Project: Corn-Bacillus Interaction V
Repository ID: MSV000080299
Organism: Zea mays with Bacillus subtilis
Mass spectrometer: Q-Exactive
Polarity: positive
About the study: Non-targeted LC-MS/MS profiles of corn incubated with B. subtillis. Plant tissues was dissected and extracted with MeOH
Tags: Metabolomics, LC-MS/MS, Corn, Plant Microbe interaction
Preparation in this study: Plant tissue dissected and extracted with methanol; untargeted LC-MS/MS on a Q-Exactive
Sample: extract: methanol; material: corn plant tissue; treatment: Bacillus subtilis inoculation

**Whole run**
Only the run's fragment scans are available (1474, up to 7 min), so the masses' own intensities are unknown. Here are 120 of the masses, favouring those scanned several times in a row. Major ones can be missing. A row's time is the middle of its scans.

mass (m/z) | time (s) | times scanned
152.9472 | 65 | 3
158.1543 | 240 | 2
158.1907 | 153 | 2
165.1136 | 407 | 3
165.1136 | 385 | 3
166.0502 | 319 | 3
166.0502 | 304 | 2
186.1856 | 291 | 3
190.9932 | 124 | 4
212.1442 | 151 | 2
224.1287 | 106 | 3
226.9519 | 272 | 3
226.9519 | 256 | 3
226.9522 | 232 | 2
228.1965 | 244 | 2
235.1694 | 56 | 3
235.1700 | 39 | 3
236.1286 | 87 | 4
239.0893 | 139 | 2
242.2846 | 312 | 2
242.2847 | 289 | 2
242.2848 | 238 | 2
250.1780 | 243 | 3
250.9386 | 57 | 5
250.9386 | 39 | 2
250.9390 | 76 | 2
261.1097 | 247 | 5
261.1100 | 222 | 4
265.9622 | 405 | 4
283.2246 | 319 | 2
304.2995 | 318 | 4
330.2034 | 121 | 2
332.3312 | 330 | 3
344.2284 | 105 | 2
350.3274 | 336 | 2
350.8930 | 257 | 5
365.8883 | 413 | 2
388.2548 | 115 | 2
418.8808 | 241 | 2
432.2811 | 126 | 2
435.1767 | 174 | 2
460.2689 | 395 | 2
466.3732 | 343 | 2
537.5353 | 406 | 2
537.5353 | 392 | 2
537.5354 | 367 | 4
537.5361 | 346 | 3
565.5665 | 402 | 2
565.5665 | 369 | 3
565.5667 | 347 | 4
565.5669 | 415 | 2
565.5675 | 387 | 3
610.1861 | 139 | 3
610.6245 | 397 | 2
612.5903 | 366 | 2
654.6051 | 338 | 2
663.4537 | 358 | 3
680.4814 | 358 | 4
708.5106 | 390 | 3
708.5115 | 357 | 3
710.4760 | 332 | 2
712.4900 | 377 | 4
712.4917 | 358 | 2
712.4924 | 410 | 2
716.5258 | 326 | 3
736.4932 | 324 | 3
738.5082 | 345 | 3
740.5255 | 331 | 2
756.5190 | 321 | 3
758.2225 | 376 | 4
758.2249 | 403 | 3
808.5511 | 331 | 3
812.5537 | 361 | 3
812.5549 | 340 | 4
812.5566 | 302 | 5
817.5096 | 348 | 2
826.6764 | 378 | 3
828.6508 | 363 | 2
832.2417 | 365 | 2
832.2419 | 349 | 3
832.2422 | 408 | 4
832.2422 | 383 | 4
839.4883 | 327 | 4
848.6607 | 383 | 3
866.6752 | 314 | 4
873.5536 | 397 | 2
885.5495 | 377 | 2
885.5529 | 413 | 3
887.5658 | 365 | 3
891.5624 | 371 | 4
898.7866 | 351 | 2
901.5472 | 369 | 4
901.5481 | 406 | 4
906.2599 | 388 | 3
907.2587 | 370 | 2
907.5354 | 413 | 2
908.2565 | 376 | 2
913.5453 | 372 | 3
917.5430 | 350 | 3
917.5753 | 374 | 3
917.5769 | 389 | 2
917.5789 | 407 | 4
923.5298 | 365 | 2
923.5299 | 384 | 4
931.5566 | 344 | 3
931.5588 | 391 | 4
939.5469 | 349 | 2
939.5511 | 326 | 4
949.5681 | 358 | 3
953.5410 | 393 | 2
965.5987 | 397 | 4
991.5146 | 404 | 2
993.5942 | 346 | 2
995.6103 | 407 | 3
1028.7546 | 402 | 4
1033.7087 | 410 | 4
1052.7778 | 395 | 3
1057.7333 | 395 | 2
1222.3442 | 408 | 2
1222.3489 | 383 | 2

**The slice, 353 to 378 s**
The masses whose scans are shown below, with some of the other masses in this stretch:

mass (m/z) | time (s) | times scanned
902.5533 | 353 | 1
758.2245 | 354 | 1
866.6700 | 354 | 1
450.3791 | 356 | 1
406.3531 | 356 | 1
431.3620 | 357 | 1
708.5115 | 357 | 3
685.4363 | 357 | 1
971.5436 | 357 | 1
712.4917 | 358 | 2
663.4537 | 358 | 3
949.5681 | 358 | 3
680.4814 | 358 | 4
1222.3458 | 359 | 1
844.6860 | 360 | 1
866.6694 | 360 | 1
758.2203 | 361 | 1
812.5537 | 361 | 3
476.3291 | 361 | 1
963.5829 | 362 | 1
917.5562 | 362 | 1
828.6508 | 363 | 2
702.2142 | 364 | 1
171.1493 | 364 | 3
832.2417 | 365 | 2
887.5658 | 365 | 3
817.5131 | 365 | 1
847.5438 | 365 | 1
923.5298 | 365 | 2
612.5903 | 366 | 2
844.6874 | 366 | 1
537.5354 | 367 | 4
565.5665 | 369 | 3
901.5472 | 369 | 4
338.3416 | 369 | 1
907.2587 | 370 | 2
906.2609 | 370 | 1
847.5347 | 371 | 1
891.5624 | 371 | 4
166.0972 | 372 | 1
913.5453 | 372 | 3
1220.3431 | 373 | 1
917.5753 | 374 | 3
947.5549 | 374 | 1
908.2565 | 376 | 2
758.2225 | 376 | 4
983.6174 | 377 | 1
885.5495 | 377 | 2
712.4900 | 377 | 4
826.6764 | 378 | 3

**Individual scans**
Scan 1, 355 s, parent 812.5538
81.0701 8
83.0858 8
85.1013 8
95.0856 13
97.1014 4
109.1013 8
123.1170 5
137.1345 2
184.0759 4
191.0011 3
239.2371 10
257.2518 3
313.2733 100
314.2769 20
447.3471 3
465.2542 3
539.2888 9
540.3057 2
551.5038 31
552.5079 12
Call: sulfoquinovosyldiacylglycerol; SQDG 16:0_16:0; C41H78O12S; [M+NH4]+. The spectrum gives chain length, not branching or attachment site.
Peaks: 81.0701 = C6H9+ | 83.0858 = C6H11+ | 85.1013 = C6H13+ | 95.0856 = C7H11+ | 97.1014 = C7H13+ | 109.1013 = C8H13+ | 123.1170 = C9H15+ | 239.2371 = C16H31O+ | 313.2733 = C19H37O3+ | 539.2888 = C25H47O10S+ | 551.5038 = C35H67O4+

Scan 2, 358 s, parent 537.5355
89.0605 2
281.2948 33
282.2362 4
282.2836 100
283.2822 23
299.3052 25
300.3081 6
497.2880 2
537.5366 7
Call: Composition C34H69N2O2+; not identified further. This scan alone may not settle the call. Some main peaks are unassigned, so the spectrum may be mixed.

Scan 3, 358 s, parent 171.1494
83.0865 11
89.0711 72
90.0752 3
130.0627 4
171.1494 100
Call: C9H19N2O+; most likely C9H18N2O as [M+H]+. No structure assigned.
Possible structures for C9H18N2O [M+H]+ (probability): 0.12 3-Cyclohexyl-1,1-dimethylurea, CN(C)C(=O)NC1CCCCC1 | 0.05 1-Cyclohexyl-3-ethylurea, CCNC(=O)NC1CCCCC1 | 0.83 other
Peaks: 83.0865 = C6H11+ (loss of C3H8N2O) | 89.0711 = C3H9N2O+ (loss of C6H10) | 171.1494 = C9H19N2O+ (precursor)

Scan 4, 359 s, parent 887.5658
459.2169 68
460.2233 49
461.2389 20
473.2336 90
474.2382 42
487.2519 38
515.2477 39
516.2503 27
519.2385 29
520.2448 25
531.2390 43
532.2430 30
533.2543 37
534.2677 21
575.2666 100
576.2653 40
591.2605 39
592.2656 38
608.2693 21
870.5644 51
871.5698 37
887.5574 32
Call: Best ion formula, uncertain: C55H75N4O6+.
Peaks: 460.2233 = C27H30N3O4+ | 461.2389 = C23H33N4O6+ | 487.2519 = C32H31N4O+ | 515.2477 = C35H33NO3+• | 516.2503 = C30H34N3O5+ | 519.2385 = C32H31N4O3+ | 520.2448 = C29H34N3O6+ | 531.2390 = C33H31N4O3+ | 532.2430 = C30H34N3O6+ | 533.2543 = C33H33N4O3+ | 575.2666 = C35H35N4O4+ | 576.2653 = C36H36N2O5+• | 591.2605 = C35H35N4O5+ | 592.2656 = C35H36N4O5+• | 870.5644 = C55H74N4O5+•

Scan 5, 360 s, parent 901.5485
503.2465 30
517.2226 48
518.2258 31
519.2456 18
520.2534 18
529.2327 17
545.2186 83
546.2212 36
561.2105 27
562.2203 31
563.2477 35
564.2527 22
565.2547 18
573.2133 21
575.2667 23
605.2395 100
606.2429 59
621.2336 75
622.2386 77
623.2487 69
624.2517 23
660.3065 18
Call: Best ion formula, uncertain: C55H73N4O7+. Likely class: Tetrapyrroles and derivatives.
Possible structures for C55H72N4O7 [M+H]+ (probability): 0.19 C=Cc1c(C)c2cc3nc(c4c5[nH]c(cc6nc(cc1[nH]2)C(C=O)=C6CC)c(C)c5C(=O)C4(O)C(=O)OC)C(CCC(=O)OCC=C(C)CCCC(C)CCCC(C)CCCC(C)C)C3C | 0.04 C=CC1=C(C)C2=NC1=CC1=NC(=C(CC)C1=CO)C=c1[nH]c3c(c1C)C(=O)C(O)(C(=O)OC)C=3C1=NC(=C2)C(C)C1CCC(=O)OCC=C(C)CCCC(C)CCCC(C)CCCC(C)C | 0.77 other
Peaks: 503.2465 = C32H31N4O2+ | 518.2258 = C29H32N3O6+ | 520.2534 = C37H32N2O+• | 529.2327 = C31H33N2O6+ | 545.2186 = C33H29N4O4+ | 561.2105 = C33H29N4O5+ | 562.2203 = C35H32NO6+ | 563.2477 = C30H35N4O7+ | 564.2527 = C34H34N3O5+ | 565.2547 = C34H35N3O5+• | 573.2133 = C34H29N4O5+ | 575.2667 = C35H35N4O4+ | 605.2395 = C35H33N4O6+ | 621.2336 = C35H33N4O7+ | 623.2487 = C35H35N4O7+ | 660.3065 = C40H42N3O6+

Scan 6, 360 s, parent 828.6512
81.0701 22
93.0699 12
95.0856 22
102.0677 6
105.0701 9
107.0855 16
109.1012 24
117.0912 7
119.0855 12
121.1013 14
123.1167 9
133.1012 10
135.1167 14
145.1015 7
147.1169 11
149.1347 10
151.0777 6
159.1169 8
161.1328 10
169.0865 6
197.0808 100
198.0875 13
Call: Best ion formula, uncertain: C54H86NO5+.
Peaks: 81.0701 = C6H9+ | 93.0699 = C7H9+ | 95.0856 = C7H11+ | 105.0701 = C8H9+ | 107.0855 = C8H11+ | 109.1012 = C8H13+ | 117.0912 = C6H13O2+ | 119.0855 = C9H11+ | 121.1013 = C9H13+ | 123.1167 = C9H15+ | 133.1012 = C10H13+ | 135.1167 = C10H15+ | 145.1015 = C11H13+ | 147.1169 = C11H15+ | 159.1169 = C12H15+ | 161.1328 = C12H17+ | 169.0865 = C9H13O3+ | 197.0808 = C10H13O4+

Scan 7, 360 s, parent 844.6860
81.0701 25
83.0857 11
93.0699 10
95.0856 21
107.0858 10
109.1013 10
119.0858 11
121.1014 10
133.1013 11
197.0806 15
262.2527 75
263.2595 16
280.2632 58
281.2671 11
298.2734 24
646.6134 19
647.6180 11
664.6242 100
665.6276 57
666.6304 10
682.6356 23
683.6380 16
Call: A weak lead: HexCer 42:1;O4, C48H93NO10, [M+H]+.
Peaks: 81.0701 = C6H9+ | 83.0857 = C6H11+ | 93.0699 = C7H9+ | 95.0856 = C7H11+ | 107.0858 = C8H11+ | 109.1013 = C8H13+ | 119.0858 = C9H11+ | 121.1014 = C9H13+ | 133.1013 = C10H13+ | 197.0806 = C10H13O4+ | 262.2527 = C18H32N+ | 280.2632 = C18H34NO+ | 298.2734 = C18H36NO2+ | 646.6134 = C42H80NO3+ (loss of C6H14O7) | 664.6242 = C42H82NO4+ (loss of C6H12O6) | 665.6276 = C46H81O2+ | 682.6356 = C42H84NO5+ (loss of C6H10O5) | 683.6380 = C46H83O3+

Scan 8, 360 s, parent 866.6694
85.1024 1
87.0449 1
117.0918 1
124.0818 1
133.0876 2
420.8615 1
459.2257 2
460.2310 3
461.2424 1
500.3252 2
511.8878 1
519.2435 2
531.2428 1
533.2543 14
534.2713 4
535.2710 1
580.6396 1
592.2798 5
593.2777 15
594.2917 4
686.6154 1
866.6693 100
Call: Composition C48H93NNaO10+; not identified further. Another ion of the same compound would help confirm this.

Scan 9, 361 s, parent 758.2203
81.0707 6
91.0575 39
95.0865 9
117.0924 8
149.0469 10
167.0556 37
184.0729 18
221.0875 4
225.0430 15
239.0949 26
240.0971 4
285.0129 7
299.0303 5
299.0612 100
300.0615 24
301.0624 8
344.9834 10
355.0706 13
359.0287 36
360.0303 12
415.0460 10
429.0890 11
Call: Reads as siloxane background ion.

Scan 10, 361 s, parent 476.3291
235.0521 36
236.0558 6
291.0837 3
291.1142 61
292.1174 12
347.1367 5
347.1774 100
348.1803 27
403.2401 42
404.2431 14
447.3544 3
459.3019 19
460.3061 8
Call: [M+NH4]+ of C28H43O3P; best candidate, uncertain: bis(2,4-ditert-butylphenyl) hydrogen phosphite, CC(C)(C)c1ccc(OP(O)Oc2ccc(C(C)(C)C)cc2C(C)(C)C)c(C(C)(C)C)c1. Likely class: Benzene and substituted derivatives.
Possible structures for C28H43O3P [M+NH4]+ (probability): 0.59 bis(2,4-ditert-butylphenyl) hydrogen phosphite, CC(C)(C)c1ccc(OP(O)Oc2ccc(C(C)(C)C)cc2C(C)(C)C)c(C(C)(C)C)c1 | 0.41 other
Peaks: 235.0521 = C12H12O3P+ | 291.1142 = C16H20O3P+ (loss of C12H27N) | 347.1774 = C20H28O3P+ (loss of C8H19N) | 403.2401 = C24H36O3P+ (loss of C4H11N) | 459.3019 = C28H44O3P+ (loss of NH3)

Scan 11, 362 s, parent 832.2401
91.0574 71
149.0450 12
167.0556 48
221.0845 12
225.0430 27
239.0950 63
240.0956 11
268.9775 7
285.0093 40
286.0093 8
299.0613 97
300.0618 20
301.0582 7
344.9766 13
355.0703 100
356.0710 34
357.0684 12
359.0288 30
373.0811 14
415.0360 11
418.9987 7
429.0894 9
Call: Reads as siloxane background ion.

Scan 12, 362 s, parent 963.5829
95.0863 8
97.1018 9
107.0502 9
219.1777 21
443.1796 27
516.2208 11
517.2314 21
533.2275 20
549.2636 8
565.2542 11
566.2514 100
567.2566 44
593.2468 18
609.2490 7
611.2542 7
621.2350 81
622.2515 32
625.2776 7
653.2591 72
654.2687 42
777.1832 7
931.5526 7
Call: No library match. No confident formula.

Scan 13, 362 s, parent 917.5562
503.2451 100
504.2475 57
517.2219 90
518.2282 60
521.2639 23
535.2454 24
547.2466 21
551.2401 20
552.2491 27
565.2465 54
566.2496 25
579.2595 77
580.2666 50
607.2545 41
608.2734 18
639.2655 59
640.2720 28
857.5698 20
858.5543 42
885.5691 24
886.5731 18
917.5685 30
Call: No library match. No confident formula.

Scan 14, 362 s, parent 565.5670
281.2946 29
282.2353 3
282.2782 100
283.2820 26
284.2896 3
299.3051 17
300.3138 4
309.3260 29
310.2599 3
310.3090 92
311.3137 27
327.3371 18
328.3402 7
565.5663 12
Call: Likely N-[2-(hexadecanoylamino)ethyl]octadecanamide, CCCCCCCCCCCCCCCCCC(=O)NCCNC(=O)CCCCCCCCCCCCCCC or a close isomer (C36H72N2O2, [M+H]+). Likely class: Fatty Acyls.
Peaks: 281.2946 = C18H37N2+ | 282.2782 = C18H36NO+ | 299.3051 = C18H39N2O+ | 309.3260 = C20H41N2+ | 310.3090 = C20H40NO+ | 327.3371 = C20H43N2O+ | 565.5663 = C36H73N2O2+ (precursor)

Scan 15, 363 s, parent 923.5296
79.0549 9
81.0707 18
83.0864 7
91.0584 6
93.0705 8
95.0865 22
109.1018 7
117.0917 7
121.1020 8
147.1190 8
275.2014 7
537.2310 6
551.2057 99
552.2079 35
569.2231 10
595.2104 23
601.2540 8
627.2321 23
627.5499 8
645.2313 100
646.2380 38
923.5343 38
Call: Best ion formula, uncertain: C55H72N4NaO7+. Another ion of the same compound would help confirm this.
Peaks: 79.0549 = C6H7+ | 81.0707 = C6H9+ | 83.0864 = C6H11+ | 93.0705 = C7H9+ | 95.0865 = C7H11+ | 109.1018 = C8H13+ | 117.0917 = C6H13O2+ | 121.1020 = C9H13+ | 275.2014 = C18H27O2+ | 569.2231 = C31H34N2NaO7+ | 595.2104 = C37H32NaO6+ | 601.2540 = C37H38NaO6+ | 627.2321 = C38H36NaO7+ | 646.2380 = C35H35N4NaO7+• | 923.5343 = C55H72N4NaO7+ (precursor)

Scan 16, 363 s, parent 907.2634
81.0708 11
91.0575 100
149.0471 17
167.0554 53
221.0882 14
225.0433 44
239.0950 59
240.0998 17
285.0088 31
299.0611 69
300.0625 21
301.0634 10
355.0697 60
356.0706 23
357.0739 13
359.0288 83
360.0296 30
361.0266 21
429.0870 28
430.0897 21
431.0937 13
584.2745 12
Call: Reads as siloxane background ion.

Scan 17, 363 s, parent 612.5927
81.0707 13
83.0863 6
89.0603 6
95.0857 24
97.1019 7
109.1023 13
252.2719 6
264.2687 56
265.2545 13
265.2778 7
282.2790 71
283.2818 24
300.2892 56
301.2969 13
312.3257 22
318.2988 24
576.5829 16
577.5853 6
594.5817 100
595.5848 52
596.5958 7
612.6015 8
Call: Probably Cer 38:0;O3, C38H77NO4, as [M+H]+.
Peaks: 81.0707 = C6H9+ | 83.0863 = C6H11+ | 95.0857 = C7H11+ | 97.1019 = C7H13+ | 264.2687 = C18H34N+ | 282.2790 = C18H36NO+ | 300.2892 = C18H38NO2+ | 312.3257 = C20H42NO+ | 318.2988 = C18H40NO3+ | 594.5817 = C38H76NO3+ (loss of H2O)

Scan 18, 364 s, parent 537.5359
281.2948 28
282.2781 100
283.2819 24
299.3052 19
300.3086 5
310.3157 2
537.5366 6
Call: Tentatively N-[2-(hexadecanoylamino)ethyl]hexadecanamide, CCCCCCCCCCCCCCCC(=O)NCCNC(=O)CCCCCCCCCCCCCCC or a related isomer (C34H68N2O2, [M+H]+). Likely class: Fatty Acyls.
Peaks: 281.2948 = C18H37N2+ | 282.2781 = C18H36NO+ | 299.3052 = C18H39N2O+ | 537.5366 = C34H69N2O2+ (precursor)

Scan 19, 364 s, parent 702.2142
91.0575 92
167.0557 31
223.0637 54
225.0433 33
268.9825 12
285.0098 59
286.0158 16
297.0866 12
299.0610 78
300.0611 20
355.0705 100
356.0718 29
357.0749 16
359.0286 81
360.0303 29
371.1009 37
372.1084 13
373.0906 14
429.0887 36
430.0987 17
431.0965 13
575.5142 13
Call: Reads as siloxane background ion.

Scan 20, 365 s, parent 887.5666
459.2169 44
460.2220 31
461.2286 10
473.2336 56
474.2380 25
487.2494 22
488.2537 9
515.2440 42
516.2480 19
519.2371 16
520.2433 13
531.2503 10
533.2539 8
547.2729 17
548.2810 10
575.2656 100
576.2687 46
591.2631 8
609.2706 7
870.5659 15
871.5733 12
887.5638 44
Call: Best ion formula, uncertain: C55H75N4O6+.
Peaks: 460.2220 = C27H30N3O4+ | 461.2286 = C36H29+ | 520.2433 = C29H34N3O6+ | 533.2539 = C33H33N4O3+ | 547.2729 = C34H35N4O3+ | 548.2810 = C36H38NO4+ | 575.2656 = C35H35N4O4+ | 591.2631 = C35H35N4O5+ | 609.2706 = C35H37N4O6+ | 870.5659 = C55H74N4O5+• | 887.5638 = C55H75N4O6+ (precursor)

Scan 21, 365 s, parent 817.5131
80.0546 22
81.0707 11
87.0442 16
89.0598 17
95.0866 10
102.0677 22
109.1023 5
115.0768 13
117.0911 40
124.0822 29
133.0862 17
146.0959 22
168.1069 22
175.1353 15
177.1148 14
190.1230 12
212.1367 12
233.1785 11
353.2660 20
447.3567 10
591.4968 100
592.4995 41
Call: Elutes with scan 1, and together they fit one molecule, C41H78O12S, as [M+NH4]+ there and [M+Na]+ here. Probably SQDG 32:0, C41H78O12S, as [M+Na]+. Another ion of the same compound would help confirm this.
Peaks: 81.0707 = C6H9+ | 87.0442 = C4H7O2+ | 117.0911 = C6H13O2+ | 353.2660 = C19H38NaO4+

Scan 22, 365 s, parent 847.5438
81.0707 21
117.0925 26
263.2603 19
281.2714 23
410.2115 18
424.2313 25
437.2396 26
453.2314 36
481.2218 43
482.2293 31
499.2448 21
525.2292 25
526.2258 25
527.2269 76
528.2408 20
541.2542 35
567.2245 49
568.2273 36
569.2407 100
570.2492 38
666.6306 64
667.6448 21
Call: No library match. No confident formula.

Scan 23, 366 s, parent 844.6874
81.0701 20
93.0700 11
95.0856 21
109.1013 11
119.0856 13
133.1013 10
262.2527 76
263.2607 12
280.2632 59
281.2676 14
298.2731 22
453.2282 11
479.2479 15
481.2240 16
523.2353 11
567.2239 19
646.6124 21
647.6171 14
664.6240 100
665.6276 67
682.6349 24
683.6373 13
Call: A weak lead: HexCer 42:1;O4, C48H93NO10, [M+H]+.
Peaks: 81.0701 = C6H9+ | 93.0700 = C7H9+ | 95.0856 = C7H11+ | 109.1013 = C8H13+ | 119.0856 = C9H11+ | 133.1013 = C10H13+ | 262.2527 = C18H32N+ | 280.2632 = C18H34NO+ | 298.2731 = C18H36NO2+ | 646.6124 = C42H80NO3+ (loss of C6H14O7) | 664.6240 = C42H82NO4+ (loss of C6H12O6) | 682.6349 = C42H84NO5+ (loss of C6H10O5) | 683.6373 = C46H83O3+

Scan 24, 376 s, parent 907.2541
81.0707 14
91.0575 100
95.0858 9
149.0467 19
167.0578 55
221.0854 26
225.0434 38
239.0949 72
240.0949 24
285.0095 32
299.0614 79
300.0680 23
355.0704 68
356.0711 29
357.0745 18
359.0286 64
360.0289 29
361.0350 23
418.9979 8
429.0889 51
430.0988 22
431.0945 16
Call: Reads as siloxane background ion.

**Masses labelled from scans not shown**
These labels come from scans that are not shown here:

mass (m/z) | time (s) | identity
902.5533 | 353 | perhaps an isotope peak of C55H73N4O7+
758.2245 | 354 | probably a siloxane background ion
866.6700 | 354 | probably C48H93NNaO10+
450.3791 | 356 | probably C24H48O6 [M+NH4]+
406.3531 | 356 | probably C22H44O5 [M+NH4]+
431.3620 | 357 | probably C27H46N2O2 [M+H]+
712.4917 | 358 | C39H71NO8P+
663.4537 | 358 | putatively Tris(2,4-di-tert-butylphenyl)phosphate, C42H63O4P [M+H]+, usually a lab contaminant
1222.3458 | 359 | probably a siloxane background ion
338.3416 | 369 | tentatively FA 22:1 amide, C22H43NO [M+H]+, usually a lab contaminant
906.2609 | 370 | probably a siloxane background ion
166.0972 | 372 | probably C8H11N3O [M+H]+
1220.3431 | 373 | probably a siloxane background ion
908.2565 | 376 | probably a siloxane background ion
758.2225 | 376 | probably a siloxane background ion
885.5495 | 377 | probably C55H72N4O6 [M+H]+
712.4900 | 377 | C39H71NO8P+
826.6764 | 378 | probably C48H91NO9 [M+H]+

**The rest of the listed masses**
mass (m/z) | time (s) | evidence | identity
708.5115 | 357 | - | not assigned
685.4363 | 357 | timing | probably [M+Na]+ of the molecule that gives 663.4537 (putatively Tris(2,4-di-tert-butylphenyl)phosphate), usually a lab contaminant
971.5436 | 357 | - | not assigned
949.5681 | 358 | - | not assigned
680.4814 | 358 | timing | probably [M+NH4]+ of the molecule that gives 663.4537 (putatively Tris(2,4-di-tert-butylphenyl)phosphate), usually a lab contaminant
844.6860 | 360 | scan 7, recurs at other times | tentatively HexCer 42:1;O4, C48H93NO10 [M+H]+ (perhaps background, or a peak's tail)
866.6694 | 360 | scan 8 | probably C48H93NNaO10+
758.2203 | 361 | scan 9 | probably a siloxane background ion
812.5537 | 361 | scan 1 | SQDG 16:0_16:0, C41H78O12S [M+NH4]+
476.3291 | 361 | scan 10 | tentatively bis(2,4-ditert-butylphenyl) hydrogen phosphite, C28H43O3P [M+NH4]+, usually a lab contaminant
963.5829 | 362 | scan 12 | not assigned
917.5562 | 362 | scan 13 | not assigned
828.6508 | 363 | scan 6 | tentatively C54H86NO5+
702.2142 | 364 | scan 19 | probably a siloxane background ion
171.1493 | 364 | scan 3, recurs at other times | probably C9H18N2O [M+H]+ (perhaps background, or a peak's tail)
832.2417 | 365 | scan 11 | probably a siloxane background ion
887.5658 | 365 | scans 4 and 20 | tentatively C55H75N4O6+
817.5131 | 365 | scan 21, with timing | probably [M+Na]+ of the molecule that gives 812.5537 (SQDG 16:0_16:0)
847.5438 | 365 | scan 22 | not assigned
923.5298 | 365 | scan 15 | tentatively C55H72N4NaO7+
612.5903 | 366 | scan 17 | likely Cer 38:0;O3, C38H77NO4 [M+H]+
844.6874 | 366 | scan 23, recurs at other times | tentatively HexCer 42:1;O4, C48H93NO10 [M+H]+ (perhaps background, or a peak's tail)
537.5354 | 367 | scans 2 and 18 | tentatively N-[2-(hexadecanoylamino)ethyl]hexadecanamide or an isomer, C34H68N2O2 [M+H]+, usually a lab contaminant
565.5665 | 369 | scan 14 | likely N-[2-(hexadecanoylamino)ethyl]octadecanamide or an isomer, C36H72N2O2 [M+H]+, usually a lab contaminant
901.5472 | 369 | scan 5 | tentatively C55H73N4O7+
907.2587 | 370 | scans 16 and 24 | probably a siloxane background ion
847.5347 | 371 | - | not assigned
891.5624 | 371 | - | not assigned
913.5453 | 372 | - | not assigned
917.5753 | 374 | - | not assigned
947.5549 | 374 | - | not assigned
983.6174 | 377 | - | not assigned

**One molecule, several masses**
- At 358 s, 3 masses probably come from one molecule, putatively Tris(2,4-di-tert-butylphenyl)phosphate (C42H63O4P), usually a lab contaminant: 663.4537 [M+H]+, 685.4363 [M+Na]+ and 680.4814 [M+NH4]+.
- At 361 s, 2 masses probably come from one molecule, SQDG 16:0_16:0 (C41H78O12S): 812.5537 [M+NH4]+ and 817.5131 [M+Na]+.